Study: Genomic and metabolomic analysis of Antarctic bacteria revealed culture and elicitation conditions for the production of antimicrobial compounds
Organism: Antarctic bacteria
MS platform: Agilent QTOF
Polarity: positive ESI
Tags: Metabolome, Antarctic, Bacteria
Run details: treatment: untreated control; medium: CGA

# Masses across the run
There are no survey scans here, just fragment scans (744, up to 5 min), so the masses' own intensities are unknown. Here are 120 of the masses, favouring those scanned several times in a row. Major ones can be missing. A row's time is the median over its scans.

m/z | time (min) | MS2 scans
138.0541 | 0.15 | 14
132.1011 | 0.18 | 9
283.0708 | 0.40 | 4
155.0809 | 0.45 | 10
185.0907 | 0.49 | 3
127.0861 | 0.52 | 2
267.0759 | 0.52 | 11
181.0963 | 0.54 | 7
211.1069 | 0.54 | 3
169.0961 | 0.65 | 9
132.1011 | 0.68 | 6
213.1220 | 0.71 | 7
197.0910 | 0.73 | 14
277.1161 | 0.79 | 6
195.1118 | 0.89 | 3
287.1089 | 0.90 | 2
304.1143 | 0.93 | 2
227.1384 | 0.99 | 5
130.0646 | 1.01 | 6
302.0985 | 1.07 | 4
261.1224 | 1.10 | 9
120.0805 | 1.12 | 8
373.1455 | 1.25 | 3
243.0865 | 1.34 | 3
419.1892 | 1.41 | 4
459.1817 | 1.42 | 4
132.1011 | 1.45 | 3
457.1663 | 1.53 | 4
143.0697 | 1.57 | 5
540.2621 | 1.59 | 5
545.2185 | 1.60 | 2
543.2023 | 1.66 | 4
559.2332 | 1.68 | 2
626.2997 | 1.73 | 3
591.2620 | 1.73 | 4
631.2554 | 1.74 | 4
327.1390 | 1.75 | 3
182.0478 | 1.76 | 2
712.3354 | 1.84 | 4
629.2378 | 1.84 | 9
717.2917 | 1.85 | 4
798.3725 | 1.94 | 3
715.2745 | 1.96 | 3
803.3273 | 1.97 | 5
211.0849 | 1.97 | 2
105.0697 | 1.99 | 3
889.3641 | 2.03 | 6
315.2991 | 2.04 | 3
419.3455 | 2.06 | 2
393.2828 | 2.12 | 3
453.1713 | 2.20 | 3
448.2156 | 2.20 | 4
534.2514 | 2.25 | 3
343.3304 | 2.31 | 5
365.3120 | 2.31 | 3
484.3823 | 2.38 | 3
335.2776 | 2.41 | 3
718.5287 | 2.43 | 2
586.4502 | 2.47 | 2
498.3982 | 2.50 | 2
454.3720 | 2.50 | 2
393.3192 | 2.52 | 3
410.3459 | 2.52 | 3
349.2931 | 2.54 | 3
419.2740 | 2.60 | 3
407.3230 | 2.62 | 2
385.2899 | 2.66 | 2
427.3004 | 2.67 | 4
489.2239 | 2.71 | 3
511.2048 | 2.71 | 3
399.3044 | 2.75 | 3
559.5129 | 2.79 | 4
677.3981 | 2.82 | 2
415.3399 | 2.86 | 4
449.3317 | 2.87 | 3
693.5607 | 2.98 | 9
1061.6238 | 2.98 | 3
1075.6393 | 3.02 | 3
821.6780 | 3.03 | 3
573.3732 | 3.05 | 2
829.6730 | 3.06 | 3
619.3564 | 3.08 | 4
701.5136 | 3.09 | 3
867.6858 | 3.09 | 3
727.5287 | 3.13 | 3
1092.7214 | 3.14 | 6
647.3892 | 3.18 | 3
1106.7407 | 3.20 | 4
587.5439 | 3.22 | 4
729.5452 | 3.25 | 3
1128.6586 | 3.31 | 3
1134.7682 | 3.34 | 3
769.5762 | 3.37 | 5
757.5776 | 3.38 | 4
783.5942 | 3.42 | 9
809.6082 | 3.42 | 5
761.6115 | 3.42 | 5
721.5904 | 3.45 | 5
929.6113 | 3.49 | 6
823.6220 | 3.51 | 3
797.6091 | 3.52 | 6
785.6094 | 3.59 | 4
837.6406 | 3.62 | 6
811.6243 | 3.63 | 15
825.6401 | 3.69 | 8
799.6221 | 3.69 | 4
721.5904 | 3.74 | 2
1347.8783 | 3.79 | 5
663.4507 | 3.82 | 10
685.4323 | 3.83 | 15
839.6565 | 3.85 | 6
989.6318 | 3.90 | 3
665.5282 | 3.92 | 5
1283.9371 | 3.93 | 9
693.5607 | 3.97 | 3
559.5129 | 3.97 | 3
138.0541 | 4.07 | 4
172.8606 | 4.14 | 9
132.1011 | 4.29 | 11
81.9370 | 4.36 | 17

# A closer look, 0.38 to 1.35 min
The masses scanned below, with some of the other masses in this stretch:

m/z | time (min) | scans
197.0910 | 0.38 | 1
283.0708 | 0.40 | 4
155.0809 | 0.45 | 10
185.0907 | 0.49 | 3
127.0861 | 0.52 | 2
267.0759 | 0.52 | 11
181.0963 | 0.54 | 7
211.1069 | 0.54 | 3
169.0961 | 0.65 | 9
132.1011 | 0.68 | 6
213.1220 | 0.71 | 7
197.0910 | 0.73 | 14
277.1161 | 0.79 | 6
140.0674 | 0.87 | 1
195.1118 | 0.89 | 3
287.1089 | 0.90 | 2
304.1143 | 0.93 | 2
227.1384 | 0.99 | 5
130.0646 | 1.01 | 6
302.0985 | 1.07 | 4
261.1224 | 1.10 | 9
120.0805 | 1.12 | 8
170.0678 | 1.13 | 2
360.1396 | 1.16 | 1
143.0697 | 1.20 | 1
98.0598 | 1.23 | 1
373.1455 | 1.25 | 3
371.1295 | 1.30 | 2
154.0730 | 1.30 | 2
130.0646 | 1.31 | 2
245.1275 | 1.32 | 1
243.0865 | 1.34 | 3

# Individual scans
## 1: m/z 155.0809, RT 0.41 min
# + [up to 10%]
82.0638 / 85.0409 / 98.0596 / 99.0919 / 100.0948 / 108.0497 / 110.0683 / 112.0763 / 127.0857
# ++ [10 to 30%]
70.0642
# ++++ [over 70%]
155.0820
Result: Cyclo-prolylglycine, O=C1NCC(=O)N2CCCC12 or a close isomer (C7H10N2O2, [M+H]+). Likely class: Carboxylic acids and derivatives.
Assigned peaks: 70.0642 C4H8N+ (C3H3NO2 lost); 82.0638 C5H8N+ (C2H3NO2 lost); 85.0409 C3H5N2O+ (C4H6O lost); 98.0596 C5H8NO+ (C2H3NO lost); 99.0919 C5H11N2+ (C2O2 lost); 112.0763 C6H10NO+ (HNCO lost); 127.0857 C6H11N2O+ (CO lost); 155.0820 precursor

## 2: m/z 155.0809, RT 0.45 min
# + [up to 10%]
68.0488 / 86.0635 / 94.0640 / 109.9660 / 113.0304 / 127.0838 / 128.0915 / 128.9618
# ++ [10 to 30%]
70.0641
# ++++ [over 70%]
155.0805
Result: Tentatively Cyclo-prolylglycine, O=C1NCC(=O)N2CCCC12 or a related isomer (C7H10N2O2, [M+H]+).
Assigned peaks: 68.0488 C4H6N+ (C3H5NO2 lost); 70.0641 C4H8N+ (C3H3NO2 lost); 94.0640 C6H8N+ (CH3NO2 lost); 155.0805 precursor

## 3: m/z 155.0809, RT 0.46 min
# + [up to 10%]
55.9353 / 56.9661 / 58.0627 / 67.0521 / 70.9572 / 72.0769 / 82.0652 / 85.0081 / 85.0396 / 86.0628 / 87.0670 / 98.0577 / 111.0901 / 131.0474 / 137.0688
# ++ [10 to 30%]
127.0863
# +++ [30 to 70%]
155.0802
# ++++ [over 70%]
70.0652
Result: C7H11N2O2+; most likely C7H10N2O2 as [M+H]+. No structure assigned. Likely class: Carboxylic acids and derivatives.
Assigned peaks: 70.0652 C4H8N+ (C3H3NO2 lost); 82.0652 C5H8N+ (C2H3NO2 lost); 85.0396 C3H5N2O+ (C4H6O lost); 111.0901 C6H11N2+ (CO2 lost); 127.0863 C6H11N2O+ (CO lost); 137.0688 C7H9N2O+ (H2O lost); 155.0802 precursor
Structure candidates for C7H10N2O2 [M+H]+, most likely first: Cyclo-prolylglycine, O=C1NCC(=O)N2CCCC12 0.43; 3-propylidenepiperazine-2,5-dione, CCC=C1NC(=O)CNC1=O 0.06; 3-prop-2-enylpiperazine-2,5-dione, C=CCC1NC(=O)CNC1=O 0.05; other 0.46

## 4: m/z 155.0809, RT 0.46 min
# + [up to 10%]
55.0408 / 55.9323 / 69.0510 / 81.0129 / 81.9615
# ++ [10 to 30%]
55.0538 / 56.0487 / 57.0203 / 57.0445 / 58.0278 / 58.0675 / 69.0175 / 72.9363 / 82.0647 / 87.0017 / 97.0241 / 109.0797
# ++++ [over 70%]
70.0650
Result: C7H11N2O2+; most likely C7H10N2O2 as [M+H]+. No structure assigned.
Assigned peaks: 55.0538 C4H7+; 56.0487 C3H6N+ (C4H5NO2 lost); 57.0445 C2H5N2+ (C5H6O2 lost); 58.0278 C2H4NO+ (C5H7NO lost); 70.0650 C4H8N+ (C3H3NO2 lost); 82.0647 C5H8N+ (C2H3NO2 lost)

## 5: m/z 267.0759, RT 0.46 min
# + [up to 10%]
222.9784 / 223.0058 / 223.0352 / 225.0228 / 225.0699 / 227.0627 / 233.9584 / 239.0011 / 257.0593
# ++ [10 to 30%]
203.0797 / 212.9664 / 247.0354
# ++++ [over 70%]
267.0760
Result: Ion formula probably C10H16N2NaO3S+. A better scan would help confirm this.

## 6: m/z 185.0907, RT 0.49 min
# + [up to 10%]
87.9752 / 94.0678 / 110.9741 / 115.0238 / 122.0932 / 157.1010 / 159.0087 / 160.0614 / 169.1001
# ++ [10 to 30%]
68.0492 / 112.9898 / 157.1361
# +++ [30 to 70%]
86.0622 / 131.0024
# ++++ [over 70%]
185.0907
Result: Composition C8H13N2O3+; not identified further. A better scan would help confirm this.

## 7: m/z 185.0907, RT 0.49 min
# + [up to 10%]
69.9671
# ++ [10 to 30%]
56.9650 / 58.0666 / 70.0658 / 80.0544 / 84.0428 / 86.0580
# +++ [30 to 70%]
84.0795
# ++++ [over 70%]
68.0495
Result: C8H13N2O3+; most likely C8H12N2O3 as [M+H]+. No structure assigned. Likely class: Carboxylic acids and derivatives. A better scan would help confirm this.
Assigned peaks: 58.0666 C3H8N+; 68.0495 C4H6N+; 70.0658 C4H8N+; 84.0428 C4H6NO+; 84.0795 C5H10N+
Structure candidates for C8H12N2O3 [M+H]+, most likely first: S,R,R-cyclo(Ala, OHPro), CC1N=C(O)C2CC(O)CN2C1=O 0.36; other 0.64

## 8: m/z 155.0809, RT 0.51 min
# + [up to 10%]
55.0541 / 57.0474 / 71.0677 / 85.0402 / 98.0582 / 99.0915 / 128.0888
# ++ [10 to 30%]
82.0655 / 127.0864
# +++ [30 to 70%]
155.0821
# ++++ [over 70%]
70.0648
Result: Likely Cyclo-prolylglycine, O=C1NCC(=O)N2CCCC12 or a close isomer (C7H10N2O2, [M+H]+). Likely class: Carboxylic acids and derivatives.
Assigned peaks: 70.0648 C4H8N+ (C3H3NO2 lost); 82.0655 C5H8N+ (C2H3NO2 lost); 85.0402 C3H5N2O+ (C4H6O lost); 98.0582 C5H8NO+ (C2H3NO lost); 99.0915 C5H11N2+ (C2O2 lost); 127.0864 C6H11N2O+ (CO lost); 155.0821 precursor

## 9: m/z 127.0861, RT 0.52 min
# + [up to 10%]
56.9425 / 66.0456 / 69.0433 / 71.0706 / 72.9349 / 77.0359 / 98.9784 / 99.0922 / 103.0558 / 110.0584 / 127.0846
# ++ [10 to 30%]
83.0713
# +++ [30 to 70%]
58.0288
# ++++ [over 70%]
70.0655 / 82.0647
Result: Composition C6H11N2O+; not identified further.
Assigned peaks: 58.0288 C2H4NO+ (C4H7N lost); 69.0433 C3H5N2+ (C3H6O lost); 70.0655 C4H8N+ (C2H3NO lost); 82.0647 C5H8N+ (CH3NO lost); 110.0584 C6H8NO+ (NH3 lost); 127.0846 precursor
Structure candidates for C6H10N2O [M+H]+, most likely first: 1,3,5,6,7,7a-hexahydropyrrolo[1,2-a]imidazol-2-one, O=C1CN2CCCC2N1 0.07; 2,3,5,6,7,7a-hexahydropyrrolo[1,2-c]imidazol-1-one, O=C1NCN2CCCC12 0.03; other 0.90

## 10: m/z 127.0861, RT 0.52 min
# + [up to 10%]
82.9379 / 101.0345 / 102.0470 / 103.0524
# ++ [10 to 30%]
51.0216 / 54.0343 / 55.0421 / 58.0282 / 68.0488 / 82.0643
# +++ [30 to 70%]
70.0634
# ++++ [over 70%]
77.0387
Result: C6H11N2O+; most likely C6H10N2O as [M+H]+. No structure assigned.
Assigned peaks: 51.0216 C4H3+ (C2H8N2O lost); 54.0343 C3H4N+ (C3H7NO lost); 58.0282 C2H4NO+ (C4H7N lost); 68.0488 C4H6N+ (C2H5NO lost); 70.0634 C4H8N+ (C2H3NO lost); 82.0643 C5H8N+ (CH3NO lost)

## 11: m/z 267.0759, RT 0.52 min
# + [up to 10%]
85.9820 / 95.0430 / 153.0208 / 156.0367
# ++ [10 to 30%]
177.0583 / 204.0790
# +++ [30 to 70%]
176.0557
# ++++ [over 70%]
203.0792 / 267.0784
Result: Ion formula probably C10H16N2NaO3S+. A better scan would help confirm this.
Assigned peaks: 203.0792 C9H12N2NaO2+ (CH4OS lost); 267.0784 precursor
Structure candidates for C10H16N2O3S [M+Na]+, most likely first: Cyclo(L-Pro-OMet), C[S+]([O-])CCC1NC(=O)C2CCCN2C1=O 0.26; other 0.74

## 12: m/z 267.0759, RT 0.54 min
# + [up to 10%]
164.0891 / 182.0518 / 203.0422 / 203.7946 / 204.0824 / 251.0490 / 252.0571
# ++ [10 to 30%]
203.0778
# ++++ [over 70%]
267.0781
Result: Ion formula probably C10H16N2NaO3S+. A better scan would help confirm this.
Assigned peaks: 203.0778 C9H12N2NaO2+ (CH4OS lost); 267.0781 precursor
Structure candidates for C10H16N2O3S [M+Na]+, most likely first: Cyclo(L-Pro-OMet), C[S+]([O-])CCC1NC(=O)C2CCCN2C1=O 0.26; other 0.74

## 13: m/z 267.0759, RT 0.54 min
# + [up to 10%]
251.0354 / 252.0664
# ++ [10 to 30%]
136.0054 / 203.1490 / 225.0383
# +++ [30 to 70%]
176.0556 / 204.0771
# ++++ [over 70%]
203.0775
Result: Ion formula probably C10H16N2NaO3S+.
Assigned peaks: 136.0054 C3H6NO3S+; 203.0775 C9H12N2NaO2+ (CH4OS lost)
Structure candidates for C10H16N2O3S [M+Na]+, most likely first: Cyclo(L-Pro-OMet), C[S+]([O-])CCC1NC(=O)C2CCCN2C1=O 0.41; other 0.59

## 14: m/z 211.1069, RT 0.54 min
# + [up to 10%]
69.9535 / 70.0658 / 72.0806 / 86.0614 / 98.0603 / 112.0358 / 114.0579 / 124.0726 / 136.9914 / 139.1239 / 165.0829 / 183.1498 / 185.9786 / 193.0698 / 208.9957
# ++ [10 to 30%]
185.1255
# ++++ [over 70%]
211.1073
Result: Ion formula probably C10H15N2O3+. A better scan would help confirm this.

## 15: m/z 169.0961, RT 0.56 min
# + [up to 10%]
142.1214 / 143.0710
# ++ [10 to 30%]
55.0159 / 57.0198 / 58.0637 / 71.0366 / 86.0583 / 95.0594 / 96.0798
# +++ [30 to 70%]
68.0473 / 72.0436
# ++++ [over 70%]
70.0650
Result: [M+H]+ of C8H12N2O2; best candidate, uncertain: Cyclo(-Ala-Pro), CC1N=C(O)C2CCCN2C1=O.
Assigned peaks: 58.0637 C3H8N+; 70.0650 C4H8N+ (C4H5NO2 lost); 72.0436 C3H6NO+ (C5H7NO lost); 86.0583 C4H8NO+ (C4H5NO lost); 95.0594 C5H7N2+ (C3H6O2 lost); 96.0798 C6H10N+ (C2H3NO2 lost)
Structure candidates for C8H12N2O2 [M+H]+, most likely first: Cyclo(-Ala-Pro), CC1N=C(O)C2CCCN2C1=O 0.67; other 0.33

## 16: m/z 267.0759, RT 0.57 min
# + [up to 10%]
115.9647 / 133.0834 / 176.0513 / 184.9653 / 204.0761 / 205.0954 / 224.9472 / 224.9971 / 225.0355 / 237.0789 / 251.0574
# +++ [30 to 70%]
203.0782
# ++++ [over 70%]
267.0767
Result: Ion formula probably C10H16N2NaO3S+. A better scan would help confirm this.
Assigned peaks: 203.0782 C9H12N2NaO2+ (CH4OS lost); 205.0954 C9H14N2NaO2+ (CH2OS lost); 267.0767 precursor
Structure candidates for C10H16N2O3S [M+Na]+, most likely first: Cyclo(L-Pro-OMet), C[S+]([O-])CCC1NC(=O)C2CCCN2C1=O 0.26; other 0.74

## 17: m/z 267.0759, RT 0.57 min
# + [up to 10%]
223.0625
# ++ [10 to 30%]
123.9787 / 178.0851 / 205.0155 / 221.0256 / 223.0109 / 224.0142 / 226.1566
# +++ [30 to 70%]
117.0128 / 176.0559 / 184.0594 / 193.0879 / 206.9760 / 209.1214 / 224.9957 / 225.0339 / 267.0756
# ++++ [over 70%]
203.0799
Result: Ion formula probably C10H16N2NaO3S+. A better scan would help confirm this.
Assigned peaks: 117.0128 C3H5N2OS+; 221.0256 C9H10NaO3S+ (CH6N2 lost); 267.0756 precursor
Structure candidates for C10H16N2O3S [M+Na]+, most likely first: Cyclo(L-Pro-OMet), C[S+]([O-])CCC1NC(=O)C2CCCN2C1=O 0.26; other 0.74

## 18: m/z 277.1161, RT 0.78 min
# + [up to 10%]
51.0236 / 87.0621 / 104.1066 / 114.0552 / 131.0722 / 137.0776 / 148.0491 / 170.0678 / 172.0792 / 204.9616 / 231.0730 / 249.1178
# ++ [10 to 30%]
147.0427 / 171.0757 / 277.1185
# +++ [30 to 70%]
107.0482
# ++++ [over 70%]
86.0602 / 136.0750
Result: Composition C14H17N2O4+; not identified further. Likely class: Carboxylic acids and derivatives.
Assigned peaks: 86.0602 C4H8NO+; 107.0482 C7H7O+; 114.0552 C5H8NO2+; 136.0750 C8H10NO+; 147.0427 C9H7O2+; 171.0757 C7H11N2O3+; 277.1185 precursor

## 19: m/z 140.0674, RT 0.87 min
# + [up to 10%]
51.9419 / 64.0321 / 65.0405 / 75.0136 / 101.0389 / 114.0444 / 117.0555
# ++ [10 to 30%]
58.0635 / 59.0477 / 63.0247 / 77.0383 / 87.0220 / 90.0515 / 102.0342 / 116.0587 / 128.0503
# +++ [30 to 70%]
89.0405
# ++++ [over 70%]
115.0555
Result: Ion formula probably C5H11NNaO2+. A better scan would help confirm this. Some main peaks are unassigned, so the spectrum may be mixed.

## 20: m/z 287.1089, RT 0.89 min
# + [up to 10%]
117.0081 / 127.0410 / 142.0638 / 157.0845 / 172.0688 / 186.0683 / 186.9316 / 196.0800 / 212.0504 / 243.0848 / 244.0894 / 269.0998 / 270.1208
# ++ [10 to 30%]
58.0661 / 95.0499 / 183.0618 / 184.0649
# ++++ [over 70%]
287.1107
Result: Precursor loses H2O to 269.0998. Fragments with one fitting formula: 58.0661 C3H8N+.

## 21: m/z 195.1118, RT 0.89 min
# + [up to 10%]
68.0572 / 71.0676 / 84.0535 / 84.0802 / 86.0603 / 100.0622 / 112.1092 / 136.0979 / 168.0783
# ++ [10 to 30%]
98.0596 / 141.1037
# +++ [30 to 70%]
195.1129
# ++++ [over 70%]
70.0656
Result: Tentatively O=C1C2CCCN2C(=O)C2CCCN12 or a related isomer (C10H14N2O2, [M+H]+). A better scan would help confirm this.
Assigned peaks: 70.0656 C4H8N+; 86.0603 C4H8NO+; 98.0596 C5H8NO+ (C5H7NO lost); 195.1129 precursor

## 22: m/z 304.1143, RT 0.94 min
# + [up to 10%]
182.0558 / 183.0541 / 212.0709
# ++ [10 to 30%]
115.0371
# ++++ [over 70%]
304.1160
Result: Ion formula probably C14H19NNaO5+. A better scan would help confirm this.
Assigned peaks: 182.0558 C10H9NNaO+; 212.0709 C13H10NO2+; 304.1160 precursor

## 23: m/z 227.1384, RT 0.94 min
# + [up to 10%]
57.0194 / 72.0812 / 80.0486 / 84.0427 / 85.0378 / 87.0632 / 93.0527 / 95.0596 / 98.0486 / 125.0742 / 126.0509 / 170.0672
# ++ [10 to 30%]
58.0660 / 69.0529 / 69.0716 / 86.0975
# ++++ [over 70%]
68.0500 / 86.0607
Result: Tentatively cyclo(L-Leu-L-4-Hyp), CC(C)CC1NC(=O)C2CC(O)CN2C1=O or a related isomer (C11H18N2O3, [M+H]+). Likely class: Carboxylic acids and derivatives.
Assigned peaks: 58.0660 C3H8N+; 68.0500 C4H6N+; 72.0812 C4H10N+; 80.0486 C5H6N+; 84.0427 C4H6NO+; 85.0378 C3H5N2O+; 86.0607 C4H8NO+; 86.0975 C5H12N+; 93.0527 C3H9O3+; 95.0596 C5H7N2+
Structure candidates for C11H18N2O3 [M+H]+, most likely first: cyclo(L-Leu-L-4-Hyp), CC(C)CC1NC(=O)C2CC(O)CN2C1=O 0.21; CC(C)CC1NC(=O)C2C(O)CCN2C1=O 0.06; CCC(C)C1NC(=O)C2CC(O)CN2C1=O 0.04; CCC(C)C1NC(=O)C2C(O)CCN2C1=O 0.04; other 0.65

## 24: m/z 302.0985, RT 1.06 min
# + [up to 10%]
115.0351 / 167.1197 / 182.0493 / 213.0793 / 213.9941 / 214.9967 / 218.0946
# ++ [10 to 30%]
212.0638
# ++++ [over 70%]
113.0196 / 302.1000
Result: Tentative formulas, best first: C14H15F3NO3+ 0.12.

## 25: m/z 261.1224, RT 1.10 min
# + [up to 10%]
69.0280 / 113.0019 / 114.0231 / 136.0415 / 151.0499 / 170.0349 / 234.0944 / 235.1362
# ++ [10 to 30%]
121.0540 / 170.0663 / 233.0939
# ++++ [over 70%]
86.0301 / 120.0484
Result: Ion formula probably C14H17N2O3+. A better scan would help confirm this.

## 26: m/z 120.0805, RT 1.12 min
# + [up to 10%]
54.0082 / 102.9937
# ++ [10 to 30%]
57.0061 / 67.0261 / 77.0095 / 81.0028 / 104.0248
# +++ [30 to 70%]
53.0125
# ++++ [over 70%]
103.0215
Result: Ion formula probably C8H10N+. A better scan would help confirm this.

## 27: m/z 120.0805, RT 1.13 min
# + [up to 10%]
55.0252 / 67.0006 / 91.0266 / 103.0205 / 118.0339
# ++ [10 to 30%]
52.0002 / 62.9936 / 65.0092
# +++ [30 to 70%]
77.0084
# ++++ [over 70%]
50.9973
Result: Ion formula probably C8H10N+. A better scan would help confirm this. Some main peaks are unassigned, so the spectrum may be mixed.

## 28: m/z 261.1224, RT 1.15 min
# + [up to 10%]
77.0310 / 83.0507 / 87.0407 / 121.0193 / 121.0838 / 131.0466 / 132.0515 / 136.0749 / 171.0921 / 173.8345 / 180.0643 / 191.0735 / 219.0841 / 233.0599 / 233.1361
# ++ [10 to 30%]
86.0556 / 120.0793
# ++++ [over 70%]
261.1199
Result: C14H17N2O3+; most likely C14H16N2O3 as [M+H]+. No structure assigned.

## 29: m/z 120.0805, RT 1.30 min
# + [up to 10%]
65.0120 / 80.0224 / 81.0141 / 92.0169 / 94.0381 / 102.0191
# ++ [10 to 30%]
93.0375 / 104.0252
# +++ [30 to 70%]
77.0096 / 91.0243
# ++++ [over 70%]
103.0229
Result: Ion formula probably C8H10N+. Some main peaks are unassigned, so the spectrum may be mixed.

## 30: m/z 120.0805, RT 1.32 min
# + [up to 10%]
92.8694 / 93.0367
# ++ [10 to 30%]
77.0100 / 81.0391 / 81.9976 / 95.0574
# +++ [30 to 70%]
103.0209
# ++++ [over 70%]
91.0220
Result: Ion formula probably C8H10N+. A better scan would help confirm this.

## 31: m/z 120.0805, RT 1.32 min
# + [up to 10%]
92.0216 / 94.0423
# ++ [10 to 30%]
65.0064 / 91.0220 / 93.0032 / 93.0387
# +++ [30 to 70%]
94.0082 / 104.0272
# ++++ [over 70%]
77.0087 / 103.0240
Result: Ion formula probably C8H10N+. Some main peaks are unassigned, so the spectrum may be mixed.

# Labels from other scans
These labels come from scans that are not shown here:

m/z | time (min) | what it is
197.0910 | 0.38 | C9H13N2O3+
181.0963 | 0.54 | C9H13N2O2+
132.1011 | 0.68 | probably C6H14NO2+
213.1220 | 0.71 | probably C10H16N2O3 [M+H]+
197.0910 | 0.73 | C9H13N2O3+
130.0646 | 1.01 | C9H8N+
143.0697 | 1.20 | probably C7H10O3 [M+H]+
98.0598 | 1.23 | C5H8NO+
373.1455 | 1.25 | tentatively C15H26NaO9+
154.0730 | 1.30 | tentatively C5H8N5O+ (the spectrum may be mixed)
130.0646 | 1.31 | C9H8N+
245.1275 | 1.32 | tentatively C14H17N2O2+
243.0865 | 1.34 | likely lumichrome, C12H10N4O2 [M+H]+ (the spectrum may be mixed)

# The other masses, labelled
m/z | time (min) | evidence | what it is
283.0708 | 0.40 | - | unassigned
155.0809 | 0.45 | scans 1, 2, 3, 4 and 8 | Cyclo-prolylglycine or an isomer, C7H10N2O2 [M+H]+
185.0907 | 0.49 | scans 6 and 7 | probably C8H12N2O3 [M+H]+
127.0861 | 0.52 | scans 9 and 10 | probably C6H10N2O [M+H]+
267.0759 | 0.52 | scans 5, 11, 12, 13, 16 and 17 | tentatively C10H16N2NaO3S+
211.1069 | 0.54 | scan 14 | tentatively C10H15N2O3+
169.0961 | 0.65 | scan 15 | tentatively Cyclo(-Ala-Pro), C8H12N2O2 [M+H]+
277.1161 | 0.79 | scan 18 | C14H17N2O4+
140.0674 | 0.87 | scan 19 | tentatively C5H11NNaO2+ (the spectrum may be mixed)
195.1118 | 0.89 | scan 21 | tentatively O=C1C2CCCN2C(=O)C2CCCN12 or an isomer, C10H14N2O2 [M+H]+
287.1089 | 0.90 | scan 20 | unassigned
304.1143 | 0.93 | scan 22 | tentatively C14H19NNaO5+
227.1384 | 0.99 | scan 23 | tentatively cyclo(L-Leu-L-4-Hyp) or an isomer, C11H18N2O3 [M+H]+
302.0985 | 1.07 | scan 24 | unassigned
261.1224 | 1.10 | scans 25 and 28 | probably C14H16N2O3 [M+H]+
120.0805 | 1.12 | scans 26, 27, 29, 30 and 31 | tentatively C8H10N+
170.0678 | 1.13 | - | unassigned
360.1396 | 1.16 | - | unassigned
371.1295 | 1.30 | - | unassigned